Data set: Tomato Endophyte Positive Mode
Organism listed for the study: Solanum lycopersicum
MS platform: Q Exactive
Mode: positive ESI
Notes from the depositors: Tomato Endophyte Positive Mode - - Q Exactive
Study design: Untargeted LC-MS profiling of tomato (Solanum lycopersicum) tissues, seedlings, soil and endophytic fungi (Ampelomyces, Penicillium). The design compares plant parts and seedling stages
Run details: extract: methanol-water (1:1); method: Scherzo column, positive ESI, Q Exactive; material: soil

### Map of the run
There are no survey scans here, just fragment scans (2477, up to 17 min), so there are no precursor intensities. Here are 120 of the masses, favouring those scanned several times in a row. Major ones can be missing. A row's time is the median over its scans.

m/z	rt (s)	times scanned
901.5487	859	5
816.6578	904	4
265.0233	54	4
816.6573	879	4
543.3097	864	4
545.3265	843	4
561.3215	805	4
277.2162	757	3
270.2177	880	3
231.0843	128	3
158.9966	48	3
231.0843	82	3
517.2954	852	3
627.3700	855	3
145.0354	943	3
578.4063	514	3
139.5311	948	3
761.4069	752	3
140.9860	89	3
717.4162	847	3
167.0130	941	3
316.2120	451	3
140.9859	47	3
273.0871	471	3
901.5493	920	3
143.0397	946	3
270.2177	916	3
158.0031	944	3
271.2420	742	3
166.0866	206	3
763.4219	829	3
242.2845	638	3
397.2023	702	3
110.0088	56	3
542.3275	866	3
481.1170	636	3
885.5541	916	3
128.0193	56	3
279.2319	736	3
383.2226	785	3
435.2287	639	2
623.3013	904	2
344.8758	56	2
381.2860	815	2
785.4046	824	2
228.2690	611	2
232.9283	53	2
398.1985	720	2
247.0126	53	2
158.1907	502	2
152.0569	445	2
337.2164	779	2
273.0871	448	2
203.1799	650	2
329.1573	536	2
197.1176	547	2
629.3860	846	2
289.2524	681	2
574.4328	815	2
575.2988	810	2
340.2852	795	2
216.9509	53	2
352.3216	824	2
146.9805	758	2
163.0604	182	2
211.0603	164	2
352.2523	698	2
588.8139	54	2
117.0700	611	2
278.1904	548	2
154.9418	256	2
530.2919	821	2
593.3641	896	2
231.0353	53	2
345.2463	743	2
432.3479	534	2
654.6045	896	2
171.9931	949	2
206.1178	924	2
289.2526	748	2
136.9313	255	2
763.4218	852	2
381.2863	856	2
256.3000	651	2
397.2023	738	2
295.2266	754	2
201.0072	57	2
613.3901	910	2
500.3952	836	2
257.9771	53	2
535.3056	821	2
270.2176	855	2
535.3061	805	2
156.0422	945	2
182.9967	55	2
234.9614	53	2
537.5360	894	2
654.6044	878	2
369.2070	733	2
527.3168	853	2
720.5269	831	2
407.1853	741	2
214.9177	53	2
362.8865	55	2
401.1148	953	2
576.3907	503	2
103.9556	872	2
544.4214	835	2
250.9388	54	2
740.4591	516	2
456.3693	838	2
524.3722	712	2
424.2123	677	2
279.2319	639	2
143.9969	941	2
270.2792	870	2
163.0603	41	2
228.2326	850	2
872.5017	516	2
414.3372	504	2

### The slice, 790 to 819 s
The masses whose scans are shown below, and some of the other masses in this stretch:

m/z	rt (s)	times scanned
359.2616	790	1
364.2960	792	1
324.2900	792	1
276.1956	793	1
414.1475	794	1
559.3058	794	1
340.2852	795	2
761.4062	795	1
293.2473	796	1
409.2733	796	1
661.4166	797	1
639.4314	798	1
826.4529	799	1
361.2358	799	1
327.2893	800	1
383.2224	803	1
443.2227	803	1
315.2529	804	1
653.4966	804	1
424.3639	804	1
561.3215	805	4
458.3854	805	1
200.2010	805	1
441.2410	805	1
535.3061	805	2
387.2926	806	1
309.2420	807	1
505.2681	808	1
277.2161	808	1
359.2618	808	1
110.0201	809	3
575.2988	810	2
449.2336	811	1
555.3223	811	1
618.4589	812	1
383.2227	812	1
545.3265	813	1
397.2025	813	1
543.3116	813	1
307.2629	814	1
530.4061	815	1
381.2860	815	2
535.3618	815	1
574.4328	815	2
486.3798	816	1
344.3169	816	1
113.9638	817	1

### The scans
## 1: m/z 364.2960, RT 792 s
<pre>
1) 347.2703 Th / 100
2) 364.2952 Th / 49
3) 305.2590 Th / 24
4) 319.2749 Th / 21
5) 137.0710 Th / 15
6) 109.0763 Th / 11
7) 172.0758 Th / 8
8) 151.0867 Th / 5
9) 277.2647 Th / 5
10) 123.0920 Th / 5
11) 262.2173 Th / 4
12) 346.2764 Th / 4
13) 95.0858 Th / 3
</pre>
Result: Ion formula probably C21H38N3O2+. Estimated probability 0.70.
Assigned peaks:
364.2952: C21H38N3O2+ (precursor)
347.2703: C21H35N2O2+ (loss of NH3)
319.2749: C20H35N2O+ (loss of CH3NO)
305.2590: C19H33N2O+ (loss of C2H5NO)
277.2647: C18H33N2+ (loss of C3H5NO2)
262.2173: C17H28NO+ (loss of C4H10N2O)
172.0758: C11H10NO+
151.0867: C8H11N2O+
137.0710: C7H9N2O+
123.0920: C7H11N2+
109.0763: C6H9N2+

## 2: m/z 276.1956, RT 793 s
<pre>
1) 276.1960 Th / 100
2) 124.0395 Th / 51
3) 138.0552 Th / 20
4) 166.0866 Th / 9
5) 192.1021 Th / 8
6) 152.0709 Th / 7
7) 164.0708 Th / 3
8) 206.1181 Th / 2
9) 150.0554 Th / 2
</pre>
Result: The ion is C17H26NO2+. Estimated probability 1.00.
Assigned peaks:
276.1960: C17H26NO2+ (precursor)
192.1021: C11H14NO2+ (loss of C6H12)
166.0866: C9H12NO2+ (loss of C8H14)
164.0708: C9H10NO2+ (loss of C8H16)
152.0709: C8H10NO2+ (loss of C9H16)
138.0552: C7H8NO2+ (loss of C10H18)
124.0395: C6H6NO2+ (loss of C11H20)

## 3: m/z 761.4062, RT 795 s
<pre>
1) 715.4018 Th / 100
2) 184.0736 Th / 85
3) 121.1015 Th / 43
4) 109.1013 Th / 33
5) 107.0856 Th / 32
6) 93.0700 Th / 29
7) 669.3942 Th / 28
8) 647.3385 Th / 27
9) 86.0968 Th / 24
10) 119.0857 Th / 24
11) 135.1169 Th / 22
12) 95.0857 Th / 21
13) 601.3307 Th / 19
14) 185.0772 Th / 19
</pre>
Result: Neutral losses: CH2O2 to 715.4018. Low-mass fragments fit 135.1169 C10H15+, 121.1015 C9H13+, 119.0857 C9H11+, 109.1013 C8H13+, 107.0856 C8H11+, 95.0857 C7H11+, 93.0700 C7H9+, 86.0968 C5H12N+. Formula: undetermined. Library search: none.

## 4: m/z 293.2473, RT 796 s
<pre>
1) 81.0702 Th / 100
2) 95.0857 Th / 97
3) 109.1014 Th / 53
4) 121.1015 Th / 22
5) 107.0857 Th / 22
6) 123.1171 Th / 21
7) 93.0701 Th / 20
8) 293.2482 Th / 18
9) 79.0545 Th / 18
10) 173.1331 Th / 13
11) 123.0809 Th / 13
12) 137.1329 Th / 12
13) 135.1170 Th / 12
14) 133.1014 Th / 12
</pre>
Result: Ion C19H33O2+, likely [M+H]+ of C19H32O2; structure open. Estimated probability 0.93. Class: Fatty Acyls.
Assigned peaks:
293.2482: C19H33O2+ (precursor)
137.1329: C10H17+ (loss of C9H16O2)
135.1170: C10H15+ (loss of C9H18O2)
133.1014: C10H13+ (loss of C9H20O2)
123.1171: C9H15+ (loss of C10H18O2)
123.0809: C8H11O+ (loss of C11H22O)
121.1015: C9H13+ (loss of C10H20O2)
109.1014: C8H13+ (loss of C11H20O2)
107.0857: C8H11+ (loss of C11H22O2)
95.0857: C7H11+ (loss of C12H22O2)
93.0701: C7H9+
81.0702: C6H9+
79.0545: C6H7+

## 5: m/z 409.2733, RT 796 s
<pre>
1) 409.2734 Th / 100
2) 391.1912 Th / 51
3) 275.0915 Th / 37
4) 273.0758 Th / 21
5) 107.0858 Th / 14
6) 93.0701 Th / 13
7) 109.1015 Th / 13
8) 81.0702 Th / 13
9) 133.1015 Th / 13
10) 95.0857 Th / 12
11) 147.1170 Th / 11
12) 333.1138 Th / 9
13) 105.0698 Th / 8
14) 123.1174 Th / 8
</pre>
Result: Ion C27H37O3+, likely [M+H]+ of C27H36O3; structure open. A better scan would help confirm this. Estimated probability 0.74.
Possible structures for C27H36O3 [M+H]+ (probability):
Apo-10'-violaxanthal, CC(C=CC=O)=CC=CC=C(C)C=CC=C(C)C=CC12OC1(C)CC(O)CC2(C)C: 0.18
CC(C=CC=O)=CC=CC=C(C)C=CC=C(C)C1C=C2C(C)(C)CC(O)CC2(C)O1 (in silico): 0.04
CC(=O)CCCC(C)(C)C(=O)C=CC(C)=CC=CC(C)=CC=CC=C(C)C=CC=O: 0.03
none of these: 0.75
Assigned peaks:
409.2734: C27H37O3+ (precursor)
147.1170: C11H15+
133.1015: C10H13+
123.1174: C9H15+
109.1015: C8H13+
107.0858: C8H11+
105.0698: C8H9+
95.0857: C7H11+
93.0701: C7H9+
81.0702: C6H9+

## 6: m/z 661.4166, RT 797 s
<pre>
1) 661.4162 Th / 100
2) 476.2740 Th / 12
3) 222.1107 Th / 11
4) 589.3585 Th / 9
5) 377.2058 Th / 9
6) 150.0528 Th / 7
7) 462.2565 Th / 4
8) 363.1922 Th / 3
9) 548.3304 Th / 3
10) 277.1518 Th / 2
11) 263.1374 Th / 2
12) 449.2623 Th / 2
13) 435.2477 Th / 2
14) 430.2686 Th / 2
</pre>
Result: Ion C33H58N4NaO8+, likely [M+Na]+ of C33H58N4O8; structure open. Estimated probability 0.85. Class: Peptidomimetics.
Possible structures for C33H58N4O8 [M+Na]+ (probability):
Sporidesmolide-I, CC(C)CC1N=C(O)C(C(C)C)N=C(O)C(C(C)C)OC(=O)C(CC(C)C)N(C)C(=O)C(C(C)C)N=C(O)C(C(C)C)OC1=O: 0.16
CC(C)CC1NC(=O)C(C(C)C)NC(=O)CC(C)COC(=O)C(CC(C)C)N(C)C(=O)C(C(C)C)NC(=O)C(C(C)C)OC1=O: 0.14
none of these: 0.70
Assigned peaks:
661.4162: C33H58N4NaO8+ (precursor)
548.3304: C27H47N3NaO7+ (loss of C6H11NO)
462.2565: C22H37N3NaO6+ (loss of C11H21NO2)
377.2058: C18H30N2NaO5+
263.1374: C12H20N2NaO3+
222.1107: C10H17NNaO3+
150.0528: C6H9NNaO2+

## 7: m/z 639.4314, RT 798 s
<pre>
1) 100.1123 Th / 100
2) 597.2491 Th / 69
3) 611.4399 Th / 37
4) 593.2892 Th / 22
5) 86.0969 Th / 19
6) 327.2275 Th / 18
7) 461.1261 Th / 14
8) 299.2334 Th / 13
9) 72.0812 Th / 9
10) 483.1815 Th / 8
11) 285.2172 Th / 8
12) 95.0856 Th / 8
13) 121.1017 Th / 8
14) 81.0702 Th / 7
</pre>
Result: Ion C33H59N4O8+, likely [M+H]+ of C33H58N4O8; structure open. A better scan would help confirm this. Estimated probability 0.77.
Possible structures for C33H58N4O8 [M+H]+ (probability):
Sporidesmolide-I, CC(C)CC1N=C(O)C(C(C)C)N=C(O)C(C(C)C)OC(=O)C(CC(C)C)N(C)C(=O)C(C(C)C)N=C(O)C(C(C)C)OC1=O: 0.24
CC(C)CC1NC(=O)C(C(C)C)NC(=O)CC(C)COC(=O)C(CC(C)C)N(C)C(=O)C(C(C)C)NC(=O)C(C(C)C)OC1=O: 0.11
none of these: 0.65
Assigned peaks:
611.4399: C32H59N4O7+ (loss of CO)
327.2275: C17H31N2O4+
299.2334: C16H31N2O3+
285.2172: C15H29N2O3+
121.1017: C9H13+
100.1123: C6H14N+
95.0856: C7H11+
86.0969: C5H12N+
81.0702: C6H9+
72.0812: C4H10N+

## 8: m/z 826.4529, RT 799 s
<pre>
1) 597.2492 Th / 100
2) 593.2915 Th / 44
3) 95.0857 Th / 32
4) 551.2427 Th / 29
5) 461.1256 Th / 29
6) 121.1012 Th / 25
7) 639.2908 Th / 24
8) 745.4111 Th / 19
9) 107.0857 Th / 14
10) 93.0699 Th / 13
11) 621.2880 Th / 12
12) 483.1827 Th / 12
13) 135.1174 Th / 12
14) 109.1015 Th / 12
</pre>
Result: Low-mass fragments fit 135.1174 C10H15+, 121.1012 C9H13+, 109.1015 C8H13+, 107.0857 C8H11+, 95.0857 C7H11+, 93.0699 C7H9+. Formula: undetermined. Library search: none.

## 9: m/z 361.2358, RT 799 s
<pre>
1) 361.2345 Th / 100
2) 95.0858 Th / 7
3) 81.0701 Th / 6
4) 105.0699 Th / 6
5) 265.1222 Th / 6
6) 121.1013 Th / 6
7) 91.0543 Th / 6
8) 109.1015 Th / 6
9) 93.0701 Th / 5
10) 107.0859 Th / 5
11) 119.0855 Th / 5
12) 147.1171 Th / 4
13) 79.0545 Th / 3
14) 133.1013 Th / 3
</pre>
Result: Ion formula probably C20H34NaO4+. Estimated probability 0.66.
Assigned peaks:
361.2345: C20H34NaO4+ (precursor)
147.1171: C11H15+
133.1013: C10H13+
121.1013: C9H13+
119.0855: C9H11+
109.1015: C8H13+
107.0859: C8H11+
105.0699: C8H9+
95.0858: C7H11+
93.0701: C7H9+
91.0543: C7H7+
81.0701: C6H9+
79.0545: C6H7+

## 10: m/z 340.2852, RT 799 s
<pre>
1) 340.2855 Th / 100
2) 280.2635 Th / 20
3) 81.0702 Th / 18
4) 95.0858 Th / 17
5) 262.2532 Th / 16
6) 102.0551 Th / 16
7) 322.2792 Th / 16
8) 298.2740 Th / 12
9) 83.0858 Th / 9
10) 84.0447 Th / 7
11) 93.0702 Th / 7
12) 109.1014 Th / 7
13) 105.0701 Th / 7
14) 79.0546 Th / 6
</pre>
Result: The ion is C20H38NO3+. Estimated probability 1.00.
Assigned peaks:
340.2855: C20H38NO3+ (precursor)
298.2740: C18H36NO2+ (loss of C2H2O)
280.2635: C18H34NO+ (loss of C2H4O2)
262.2532: C18H32N+ (loss of C2H6O3)
109.1014: C8H13+
105.0701: C8H9+
102.0551: C4H8NO2+
95.0858: C7H11+
93.0702: C7H9+
84.0447: C4H6NO+
83.0858: C6H11+
81.0702: C6H9+
79.0546: C6H7+

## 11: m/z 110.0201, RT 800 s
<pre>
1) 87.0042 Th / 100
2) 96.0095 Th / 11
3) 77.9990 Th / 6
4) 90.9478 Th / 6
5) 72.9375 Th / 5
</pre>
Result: Reads as inorganic or metal-containing ion. Estimated probability 0.92.

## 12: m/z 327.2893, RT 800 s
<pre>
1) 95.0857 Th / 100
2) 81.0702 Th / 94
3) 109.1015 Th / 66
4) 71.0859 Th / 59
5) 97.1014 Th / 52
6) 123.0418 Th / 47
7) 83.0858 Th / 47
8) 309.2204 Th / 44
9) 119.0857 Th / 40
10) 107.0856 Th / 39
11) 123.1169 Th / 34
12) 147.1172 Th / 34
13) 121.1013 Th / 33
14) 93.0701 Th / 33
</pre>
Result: Ion formula probably C20H39O3+. Estimated probability 0.76.
Assigned peaks:
147.1172: C11H15+
123.1169: C9H15+
121.1013: C9H13+
119.0857: C9H11+
109.1015: C8H13+
107.0856: C8H11+
97.1014: C7H13+
95.0857: C7H11+
93.0701: C7H9+
83.0858: C6H11+
81.0702: C6H9+
71.0859: C5H11+

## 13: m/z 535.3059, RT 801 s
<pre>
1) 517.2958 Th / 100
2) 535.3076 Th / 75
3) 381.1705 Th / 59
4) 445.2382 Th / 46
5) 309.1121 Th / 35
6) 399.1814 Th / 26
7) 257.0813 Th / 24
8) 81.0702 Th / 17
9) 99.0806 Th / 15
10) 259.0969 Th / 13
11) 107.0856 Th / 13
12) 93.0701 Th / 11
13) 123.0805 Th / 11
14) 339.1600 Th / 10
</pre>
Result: Ion formula probably C33H43O6+. Estimated probability 0.57.
Assigned peaks:
535.3076: C33H43O6+ (precursor)
517.2958: C33H41O5+ (loss of H2O)
445.2382: C29H33O4+ (loss of C4H10O2)
399.1814: C23H27O6+ (loss of C10H16)
381.1705: C23H25O5+ (loss of C10H18O)
339.1600: C21H23O4+ (loss of C12H20O2)
309.1121: C19H17O4+
259.0969: C15H15O4+
257.0813: C15H13O4+
123.0805: C8H11O+
107.0856: C8H11+
99.0806: C6H11O+
93.0701: C7H9+
81.0702: C6H9+

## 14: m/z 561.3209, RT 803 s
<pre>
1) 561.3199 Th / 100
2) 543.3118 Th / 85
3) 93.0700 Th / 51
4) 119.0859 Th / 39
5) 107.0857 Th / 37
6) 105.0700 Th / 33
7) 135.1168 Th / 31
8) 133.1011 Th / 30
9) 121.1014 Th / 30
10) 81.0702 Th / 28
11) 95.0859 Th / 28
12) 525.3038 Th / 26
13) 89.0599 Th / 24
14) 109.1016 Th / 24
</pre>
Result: Ion formula probably C35H45O6+. Estimated probability 0.50.
Assigned peaks:
561.3199: C35H45O6+ (precursor)
543.3118: C35H43O5+ (loss of H2O)
135.1168: C10H15+
133.1011: C10H13+
121.1014: C9H13+
119.0859: C9H11+
109.1016: C8H13+
107.0857: C8H11+
105.0700: C8H9+
95.0859: C7H11+
93.0700: C7H9+
81.0702: C6H9+

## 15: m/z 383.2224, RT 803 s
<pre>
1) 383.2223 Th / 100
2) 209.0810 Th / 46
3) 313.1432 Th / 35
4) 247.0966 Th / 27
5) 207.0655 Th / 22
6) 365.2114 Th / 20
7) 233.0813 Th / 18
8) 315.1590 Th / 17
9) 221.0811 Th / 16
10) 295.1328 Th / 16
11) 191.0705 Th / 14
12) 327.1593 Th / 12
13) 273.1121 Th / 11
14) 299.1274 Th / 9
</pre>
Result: Precursor ion composition C24H31O4+; no structure assigned.
Assigned peaks:
383.2223: C24H31O4+ (precursor)
365.2114: C24H29O3+ (loss of H2O)
327.1593: C20H23O4+ (loss of C4H8)
315.1590: C19H23O4+ (loss of C5H8)
313.1432: C19H21O4+ (loss of C5H10)
299.1274: C18H19O4+ (loss of C6H12)
295.1328: C19H19O3+ (loss of C5H12O)
273.1121: C16H17O4+ (loss of C8H14)
247.0966: C14H15O4+ (loss of C10H16)
233.0813: C13H13O4+ (loss of C11H18)
221.0811: C12H13O4+ (loss of C12H18)
209.0810: C11H13O4+ (loss of C13H18)
207.0655: C11H11O4+ (loss of C13H20)
191.0705: C11H11O3+ (loss of C13H20O)

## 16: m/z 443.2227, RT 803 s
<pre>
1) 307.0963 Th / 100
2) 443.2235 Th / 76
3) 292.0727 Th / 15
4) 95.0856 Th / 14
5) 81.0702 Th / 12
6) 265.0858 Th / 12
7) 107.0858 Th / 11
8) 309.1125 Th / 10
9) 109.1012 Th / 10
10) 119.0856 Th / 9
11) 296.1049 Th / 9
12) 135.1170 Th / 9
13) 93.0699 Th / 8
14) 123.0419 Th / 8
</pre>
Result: Tentative formulas, best first: C29H31O4+ 0.77. Under C29H31O4+: fragment formulas: 309.1125 C19H17O4+, 307.0963 C19H15O4+, 265.0858 C17H13O3+, 135.1170 C10H15+, 119.0856 C9H11+, 109.1012 C8H13+, 107.0858 C8H11+, 95.0856 C7H11+, 93.0699 C7H9+, 81.0702 C6H9+. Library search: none.

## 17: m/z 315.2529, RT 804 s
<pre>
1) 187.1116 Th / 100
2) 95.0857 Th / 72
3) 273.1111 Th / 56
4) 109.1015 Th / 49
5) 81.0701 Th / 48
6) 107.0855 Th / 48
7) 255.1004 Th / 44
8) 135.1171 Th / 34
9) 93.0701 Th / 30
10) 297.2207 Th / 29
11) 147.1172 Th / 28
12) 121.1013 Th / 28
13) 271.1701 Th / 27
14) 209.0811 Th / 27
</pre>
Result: Ion C18H35O4+, likely [M+H]+ of C18H34O4; structure open. Estimated probability 0.77.
Assigned peaks:
147.1172: C11H15+
135.1171: C10H15+
121.1013: C9H13+
109.1015: C8H13+
107.0855: C8H11+
95.0857: C7H11+
93.0701: C7H9+
81.0701: C6H9+

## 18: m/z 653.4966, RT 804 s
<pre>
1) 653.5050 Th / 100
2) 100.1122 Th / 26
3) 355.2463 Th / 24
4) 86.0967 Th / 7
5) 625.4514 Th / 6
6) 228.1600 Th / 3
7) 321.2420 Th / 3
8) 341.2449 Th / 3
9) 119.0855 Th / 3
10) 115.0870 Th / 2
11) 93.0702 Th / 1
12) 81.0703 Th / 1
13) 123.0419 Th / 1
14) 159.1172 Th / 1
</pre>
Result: Low-mass fragments fit 119.0855 C9H11+, 115.0870 C5H11N2O+, 100.1122 C6H14N+, 93.0702 C7H9+, 86.0967 C5H12N+, 81.0703 C6H9+. Often a marker: 86.0967 (leucine or isoleucine immonium); isomers are possible. Formula: undetermined. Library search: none.

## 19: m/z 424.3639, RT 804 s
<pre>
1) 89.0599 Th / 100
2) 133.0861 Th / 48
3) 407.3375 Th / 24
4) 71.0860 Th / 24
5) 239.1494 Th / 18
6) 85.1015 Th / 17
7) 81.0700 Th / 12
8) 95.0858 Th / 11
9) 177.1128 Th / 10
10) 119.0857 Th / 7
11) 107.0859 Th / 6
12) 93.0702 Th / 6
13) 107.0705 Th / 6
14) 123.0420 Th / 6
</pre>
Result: [M+NH4]+ of C22H46O6; probably Laureth-5, CCCCCCCCCCCCOCCOCCOCCOCCOCCO or a near isomer. Estimated probability 0.78.
Assigned peaks:
407.3375: C22H47O6+ (loss of NH3)
239.1494: C10H23O6+ (loss of C12H27N)
119.0857: C9H11+
107.0859: C8H11+
107.0705: C4H11O3+
95.0858: C7H11+
93.0702: C7H9+
85.1015: C6H13+
81.0700: C6H9+
71.0860: C5H11+

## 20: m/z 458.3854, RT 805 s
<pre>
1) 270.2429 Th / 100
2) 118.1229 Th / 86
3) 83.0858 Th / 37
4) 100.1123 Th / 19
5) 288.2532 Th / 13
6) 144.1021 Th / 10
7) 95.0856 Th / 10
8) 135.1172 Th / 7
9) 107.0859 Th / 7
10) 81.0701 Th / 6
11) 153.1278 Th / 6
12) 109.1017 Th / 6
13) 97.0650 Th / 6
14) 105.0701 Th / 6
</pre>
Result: Ion C26H52NO5+, likely [M+H]+ of C26H51NO5; structure open. Estimated probability 0.95.
Assigned peaks:
288.2532: C16H34NO3+ (loss of C10H18O2)
270.2429: C16H32NO2+ (loss of C10H20O3)
153.1278: C10H17O+
144.1021: C7H14NO2+
135.1172: C10H15+
118.1229: C6H16NO+
109.1017: C8H13+
107.0859: C8H11+
105.0701: C8H9+
100.1123: C6H14N+
97.0650: C6H9O+
95.0856: C7H11+
83.0858: C6H11+
81.0701: C6H9+

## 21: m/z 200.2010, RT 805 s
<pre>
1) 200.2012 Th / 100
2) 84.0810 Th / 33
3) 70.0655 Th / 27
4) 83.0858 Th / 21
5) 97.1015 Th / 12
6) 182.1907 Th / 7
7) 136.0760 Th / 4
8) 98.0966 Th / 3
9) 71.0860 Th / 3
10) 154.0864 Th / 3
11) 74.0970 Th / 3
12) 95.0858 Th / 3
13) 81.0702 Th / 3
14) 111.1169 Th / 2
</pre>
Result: Ion C12H26NO+, likely [M+H]+ of C12H25NO; structure open. Estimated probability 0.86.
Assigned peaks:
200.2012: C12H26NO+ (precursor)
182.1907: C12H24N+ (loss of H2O)
111.1169: C8H15+ (loss of C4H11NO)
98.0966: C6H12N+ (loss of C6H14O)
97.1015: C7H13+ (loss of C5H13NO)
95.0858: C7H11+
84.0810: C5H10N+ (loss of C7H16O)
83.0858: C6H11+ (loss of C6H15NO)
81.0702: C6H9+
74.0970: C4H12N+ (loss of C8H14O)
71.0860: C5H11+ (loss of C7H15NO)
70.0655: C4H8N+ (loss of C8H18O)

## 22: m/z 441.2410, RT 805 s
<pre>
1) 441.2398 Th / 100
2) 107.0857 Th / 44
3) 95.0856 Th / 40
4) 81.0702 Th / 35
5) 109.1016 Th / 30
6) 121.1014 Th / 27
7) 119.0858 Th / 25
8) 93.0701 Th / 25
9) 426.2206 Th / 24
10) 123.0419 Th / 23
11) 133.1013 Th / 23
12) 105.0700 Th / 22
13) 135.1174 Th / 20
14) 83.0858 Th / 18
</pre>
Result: Ion formula probably C23H38O6P+. This ion alone may not settle the call. Estimated probability 0.68.
Assigned peaks:
441.2398: C23H38O6P+ (precursor)
135.1174: C10H15+
133.1013: C10H13+
121.1014: C9H13+
119.0858: C9H11+
109.1016: C8H13+
107.0857: C8H11+
105.0700: C8H9+
95.0856: C7H11+
93.0701: C7H9+
83.0858: C6H11+
81.0702: C6H9+

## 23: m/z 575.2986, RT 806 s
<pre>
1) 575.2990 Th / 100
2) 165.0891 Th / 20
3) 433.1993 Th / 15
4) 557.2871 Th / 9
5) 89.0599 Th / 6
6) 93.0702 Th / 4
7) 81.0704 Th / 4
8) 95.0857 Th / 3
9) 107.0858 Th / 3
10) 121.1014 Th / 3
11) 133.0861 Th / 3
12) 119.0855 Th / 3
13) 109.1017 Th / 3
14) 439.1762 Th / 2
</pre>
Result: Neutral losses: H2O to 557.2871. Tentative formulas, best first: C33H44NaO7+ 0.82. Top candidate: [M+Na]+ of C33H44O7. Under C33H44NaO7+: fragment formulas: 557.2871 C33H42NaO6+, 439.1762 C25H27O7+, 433.1993 C25H30NaO5+, 165.0891 C8H14NaO2+, 121.1014 C9H13+, 119.0855 C9H11+, 109.1017 C8H13+, 107.0858 C8H11+, 95.0857 C7H11+, 93.0702 C7H9+, 81.0704 C6H9+. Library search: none.

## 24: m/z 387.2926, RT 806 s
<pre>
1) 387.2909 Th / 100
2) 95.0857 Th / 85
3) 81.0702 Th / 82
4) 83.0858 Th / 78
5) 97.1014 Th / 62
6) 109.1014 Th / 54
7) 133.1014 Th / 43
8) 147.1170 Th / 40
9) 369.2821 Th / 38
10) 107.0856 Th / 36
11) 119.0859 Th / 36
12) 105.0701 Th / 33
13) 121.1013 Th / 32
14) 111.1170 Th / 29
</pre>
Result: Neutral losses: H2O to 369.2821. Tentative formulas, best first: C22H43O3S+ 0.61. Under C22H43O3S+: peaks explained: 369.2821 C22H41O2S+, 147.1170 C11H15+, 133.1014 C10H13+, 121.1013 C9H13+, 119.0859 C9H11+, 111.1170 C8H15+, 109.1014 C8H13+, 107.0856 C8H11+, 105.0701 C8H9+, 97.1014 C7H13+, 95.0857 C7H11+, 83.0858 C6H11+, 81.0702 C6H9+. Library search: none.

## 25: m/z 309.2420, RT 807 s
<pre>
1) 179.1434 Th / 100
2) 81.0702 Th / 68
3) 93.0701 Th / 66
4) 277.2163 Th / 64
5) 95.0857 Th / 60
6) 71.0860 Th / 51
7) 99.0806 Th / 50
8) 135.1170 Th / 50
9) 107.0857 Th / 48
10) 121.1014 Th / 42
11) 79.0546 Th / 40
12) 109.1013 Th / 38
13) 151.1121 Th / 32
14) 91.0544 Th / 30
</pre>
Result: A weak lead: FA 18:3;O methyl ester, C19H32O3, [M+H]+. Estimated probability 0.64.
Assigned peaks:
277.2163: C18H29O2+ (loss of CH4O)
179.1434: C12H19O+ (loss of C7H14O2)
151.1121: C10H15O+ (loss of C9H18O2)
135.1170: C10H15+ (loss of C9H18O3)
121.1014: C9H13+ (loss of C10H20O3)
109.1013: C8H13+
107.0857: C8H11+
99.0806: C6H11O+
95.0857: C7H11+
93.0701: C7H9+
91.0544: C7H7+
81.0702: C6H9+
79.0546: C6H7+
71.0860: C5H11+

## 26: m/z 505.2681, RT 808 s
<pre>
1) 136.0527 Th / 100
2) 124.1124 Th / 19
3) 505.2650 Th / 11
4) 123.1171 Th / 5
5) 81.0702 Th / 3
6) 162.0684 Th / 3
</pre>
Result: Low-mass fragments fit 124.1124 C8H14N+, 123.1171 C9H15+. Tentative formulas, best first: C23H42N2O8P+ 0.37. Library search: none.

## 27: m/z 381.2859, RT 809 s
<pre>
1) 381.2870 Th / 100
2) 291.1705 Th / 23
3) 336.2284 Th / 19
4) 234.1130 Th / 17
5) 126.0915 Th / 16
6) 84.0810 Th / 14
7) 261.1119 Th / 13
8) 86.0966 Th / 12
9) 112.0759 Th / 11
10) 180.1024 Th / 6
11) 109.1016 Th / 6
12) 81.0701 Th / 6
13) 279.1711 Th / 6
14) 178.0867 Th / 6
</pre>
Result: Neutral losses: C2H7N to 336.2284. Low-mass fragments fit 126.0915 C7H12NO+, 112.0759 C6H10NO+, 109.1016 C8H13+, 86.0966 C5H12N+, 84.0810 C5H10N+, 81.0701 C6H9+. Often a marker: 86.0966 (leucine or isoleucine immonium), 84.0810 (lysine or pipecolate immonium); isomers are possible. Tentative formulas, best first: C20H37N4O3+ 0.14. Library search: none.

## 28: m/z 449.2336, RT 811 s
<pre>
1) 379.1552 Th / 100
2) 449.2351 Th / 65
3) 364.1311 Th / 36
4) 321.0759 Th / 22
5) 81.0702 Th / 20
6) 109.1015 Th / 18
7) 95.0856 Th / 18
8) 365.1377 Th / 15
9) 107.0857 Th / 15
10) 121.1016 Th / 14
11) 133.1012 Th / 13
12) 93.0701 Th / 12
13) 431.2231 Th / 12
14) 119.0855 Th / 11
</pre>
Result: Level 4: C28H33O5+.
Assigned peaks:
449.2351: C28H33O5+ (precursor)
431.2231: C28H31O4+ (loss of H2O)
379.1552: C23H23O5+ (loss of C5H10)
365.1377: C22H21O5+ (loss of C6H12)
364.1311: C22H20O5+•
321.0759: C19H13O5+ (loss of C9H20)
133.1012: C10H13+
121.1016: C9H13+
119.0855: C9H11+
109.1015: C8H13+
107.0857: C8H11+
95.0856: C7H11+
93.0701: C7H9+
81.0702: C6H9+

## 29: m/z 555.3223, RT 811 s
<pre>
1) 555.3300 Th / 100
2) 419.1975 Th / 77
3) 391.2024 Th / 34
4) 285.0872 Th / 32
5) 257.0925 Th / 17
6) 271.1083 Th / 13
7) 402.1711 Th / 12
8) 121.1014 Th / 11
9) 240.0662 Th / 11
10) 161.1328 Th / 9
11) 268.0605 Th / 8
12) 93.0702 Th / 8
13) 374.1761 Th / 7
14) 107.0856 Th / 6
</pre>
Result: Low-mass fragments fit 161.1328 C12H17+, 121.1014 C9H13+, 107.0856 C8H11+, 93.0702 C7H9+. Tentative formulas, best first: C35H43N2O4+ 0.32. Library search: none.

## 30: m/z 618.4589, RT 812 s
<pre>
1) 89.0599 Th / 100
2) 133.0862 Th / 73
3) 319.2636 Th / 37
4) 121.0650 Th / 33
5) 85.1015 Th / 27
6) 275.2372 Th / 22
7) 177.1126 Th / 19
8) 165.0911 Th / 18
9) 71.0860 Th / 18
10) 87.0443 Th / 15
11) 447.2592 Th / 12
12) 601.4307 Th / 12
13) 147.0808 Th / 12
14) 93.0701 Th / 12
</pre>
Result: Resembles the [M+NH4]+ spectrum of Nonoxynol-9 (CCCCCCCCCc1ccc(OCCOCCOCCOCCOCCOCCOCCOCCOCCO)cc1, m/z 634.4525); the precursor differs by -O. Likely C33H60O9, observed as [M+NH4]+. Reads as one oxygen fewer (a deoxy form). The scaffold is a hypothesis.
Assigned peaks:
601.4307: C33H61O9+ (loss of NH3)
319.2636: C21H35O2+
275.2372: C19H31O+
165.0911: C10H13O2+
147.0808: C10H11O+
121.0650: C8H9O+
93.0701: C7H9+
87.0443: C4H7O2+
85.1015: C6H13+
71.0860: C5H11+

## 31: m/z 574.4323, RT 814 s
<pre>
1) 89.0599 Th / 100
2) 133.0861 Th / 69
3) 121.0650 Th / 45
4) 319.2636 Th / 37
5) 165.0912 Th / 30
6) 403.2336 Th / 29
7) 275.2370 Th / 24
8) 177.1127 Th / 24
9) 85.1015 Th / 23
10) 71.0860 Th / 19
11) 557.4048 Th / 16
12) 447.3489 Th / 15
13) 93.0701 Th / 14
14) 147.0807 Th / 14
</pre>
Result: Ion C31H60NO8+, likely [M+NH4]+ of C31H56O8; structure open. Estimated probability 0.96.
Possible structures for C31H56O8 [M+NH4]+ (probability):
CCCCCCCCCCCc1ccc(OCCOCCOCCOCCOCCOCCOCCO)cc1 (in silico): 0.15
none of these: 0.85
Assigned peaks:
557.4048: C31H57O8+ (loss of NH3)
447.3489: C28H47O4+
403.2336: C20H35O8+ (loss of C11H25N)
275.2370: C19H31O+
165.0912: C10H13O2+
147.0807: C10H11O+
121.0650: C8H9O+
93.0701: C7H9+
85.1015: C6H13+
71.0860: C5H11+

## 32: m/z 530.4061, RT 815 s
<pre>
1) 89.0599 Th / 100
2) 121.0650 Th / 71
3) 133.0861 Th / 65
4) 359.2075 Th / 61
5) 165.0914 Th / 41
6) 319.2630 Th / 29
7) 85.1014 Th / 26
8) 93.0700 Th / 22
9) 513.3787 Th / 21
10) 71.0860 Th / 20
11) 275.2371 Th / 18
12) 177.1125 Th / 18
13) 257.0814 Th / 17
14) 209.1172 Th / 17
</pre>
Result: The ion is C29H56NO7+. Estimated probability 1.00.
Assigned peaks:
513.3787: C29H53O7+ (loss of NH3)
359.2075: C18H31O7+ (loss of C11H25N)
275.2371: C19H31O+
209.1172: C12H17O3+
165.0914: C10H13O2+
121.0650: C8H9O+
93.0700: C7H9+
85.1014: C6H13+
71.0860: C5H11+

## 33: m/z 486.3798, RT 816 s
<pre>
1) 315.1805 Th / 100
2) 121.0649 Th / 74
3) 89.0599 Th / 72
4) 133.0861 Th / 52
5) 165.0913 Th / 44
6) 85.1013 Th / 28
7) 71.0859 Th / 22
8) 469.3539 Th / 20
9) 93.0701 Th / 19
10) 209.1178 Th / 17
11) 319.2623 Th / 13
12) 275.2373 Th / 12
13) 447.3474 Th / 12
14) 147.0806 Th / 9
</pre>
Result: The ion is C27H52NO6+. Estimated probability 0.95.
Assigned peaks:
469.3539: C27H49O6+ (loss of NH3)
315.1805: C16H27O6+ (loss of C11H25N)
209.1178: C12H17O3+
165.0913: C10H13O2+
147.0806: C10H11O+
121.0649: C8H9O+
93.0701: C7H9+
85.1013: C6H13+
71.0859: C5H11+

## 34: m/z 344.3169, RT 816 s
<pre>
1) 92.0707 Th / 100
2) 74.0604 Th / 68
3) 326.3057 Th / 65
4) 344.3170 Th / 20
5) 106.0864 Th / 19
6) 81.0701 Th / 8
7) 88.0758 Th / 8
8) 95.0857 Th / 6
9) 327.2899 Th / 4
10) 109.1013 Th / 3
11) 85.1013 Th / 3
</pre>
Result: Level 3: related to the [M+H]+ ion of Thr-C17:0, CCCCCCCCCCCCCCCCC(=O)NC(C(=O)O)C(C)O, with -CO (-27.9949 Da). That gives C20H41NO3 ([M+H]+). The link is tentative.
Assigned peaks:
344.3170: C20H42NO3+ (precursor)
326.3057: C20H40NO2+ (loss of H2O)
109.1013: C8H13+
95.0857: C7H11+
92.0707: C3H10NO2+
85.1013: C6H13+
81.0701: C6H9+
74.0604: C3H8NO+

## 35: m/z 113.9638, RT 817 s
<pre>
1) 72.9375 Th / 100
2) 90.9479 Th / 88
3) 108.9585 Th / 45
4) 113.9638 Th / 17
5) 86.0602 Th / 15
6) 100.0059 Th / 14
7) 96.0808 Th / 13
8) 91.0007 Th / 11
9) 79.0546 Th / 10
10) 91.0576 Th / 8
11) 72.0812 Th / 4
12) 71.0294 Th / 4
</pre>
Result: Probably not a sample metabolite as such: iron adduct ion, FeC2H4NO+. Estimated probability 0.97.

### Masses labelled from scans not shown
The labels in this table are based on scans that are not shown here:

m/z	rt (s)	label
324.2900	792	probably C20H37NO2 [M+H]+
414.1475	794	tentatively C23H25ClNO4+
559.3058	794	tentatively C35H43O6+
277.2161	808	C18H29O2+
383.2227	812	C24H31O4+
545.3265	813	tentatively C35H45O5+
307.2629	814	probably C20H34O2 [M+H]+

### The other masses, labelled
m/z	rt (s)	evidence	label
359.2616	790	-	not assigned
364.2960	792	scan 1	tentatively C21H38N3O2+
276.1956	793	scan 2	C17H26NO2+
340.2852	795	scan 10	C20H38NO3+
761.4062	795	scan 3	not assigned
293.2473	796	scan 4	probably C19H32O2 [M+H]+
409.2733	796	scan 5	probably C27H36O3 [M+H]+
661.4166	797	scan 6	probably C33H58N4O8 [M+Na]+
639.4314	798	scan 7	probably C33H58N4O8 [M+H]+
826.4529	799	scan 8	not assigned
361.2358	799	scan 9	tentatively C20H34NaO4+
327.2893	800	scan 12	tentatively C20H39O3+
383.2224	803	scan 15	C24H31O4+
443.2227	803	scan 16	not assigned
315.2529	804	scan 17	probably C18H34O4 [M+H]+
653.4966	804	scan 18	not assigned
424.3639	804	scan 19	likely Laureth-5 or an isomer, C22H46O6 [M+NH4]+, usually a lab contaminant
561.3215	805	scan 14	tentatively C35H45O6+
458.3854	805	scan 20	probably C26H51NO5 [M+H]+
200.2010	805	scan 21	probably C12H25NO [M+H]+
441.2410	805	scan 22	tentatively C23H38O6P+
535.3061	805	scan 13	tentatively C33H43O6+
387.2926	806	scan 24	not assigned
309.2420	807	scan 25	tentatively FA 18:3;O methyl ester, C19H32O3 [M+H]+
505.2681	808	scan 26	not assigned
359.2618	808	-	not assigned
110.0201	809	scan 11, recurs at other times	probably an inorganic or metal-containing ion (perhaps background, or a peak's tail)
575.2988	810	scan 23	not assigned
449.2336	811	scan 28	C28H33O5+
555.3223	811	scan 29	not assigned
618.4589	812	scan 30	probably C33H60O9 [M+NH4]+
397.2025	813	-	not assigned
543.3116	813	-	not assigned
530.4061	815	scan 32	C29H56NO7+
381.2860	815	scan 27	not assigned
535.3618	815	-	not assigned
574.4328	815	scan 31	probably C31H56O8 [M+NH4]+
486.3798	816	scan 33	C27H52NO6+
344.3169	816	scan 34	probably C20H41NO3 [M+H]+
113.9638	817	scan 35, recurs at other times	probably an iron adduct ion (perhaps background, or a peak's tail)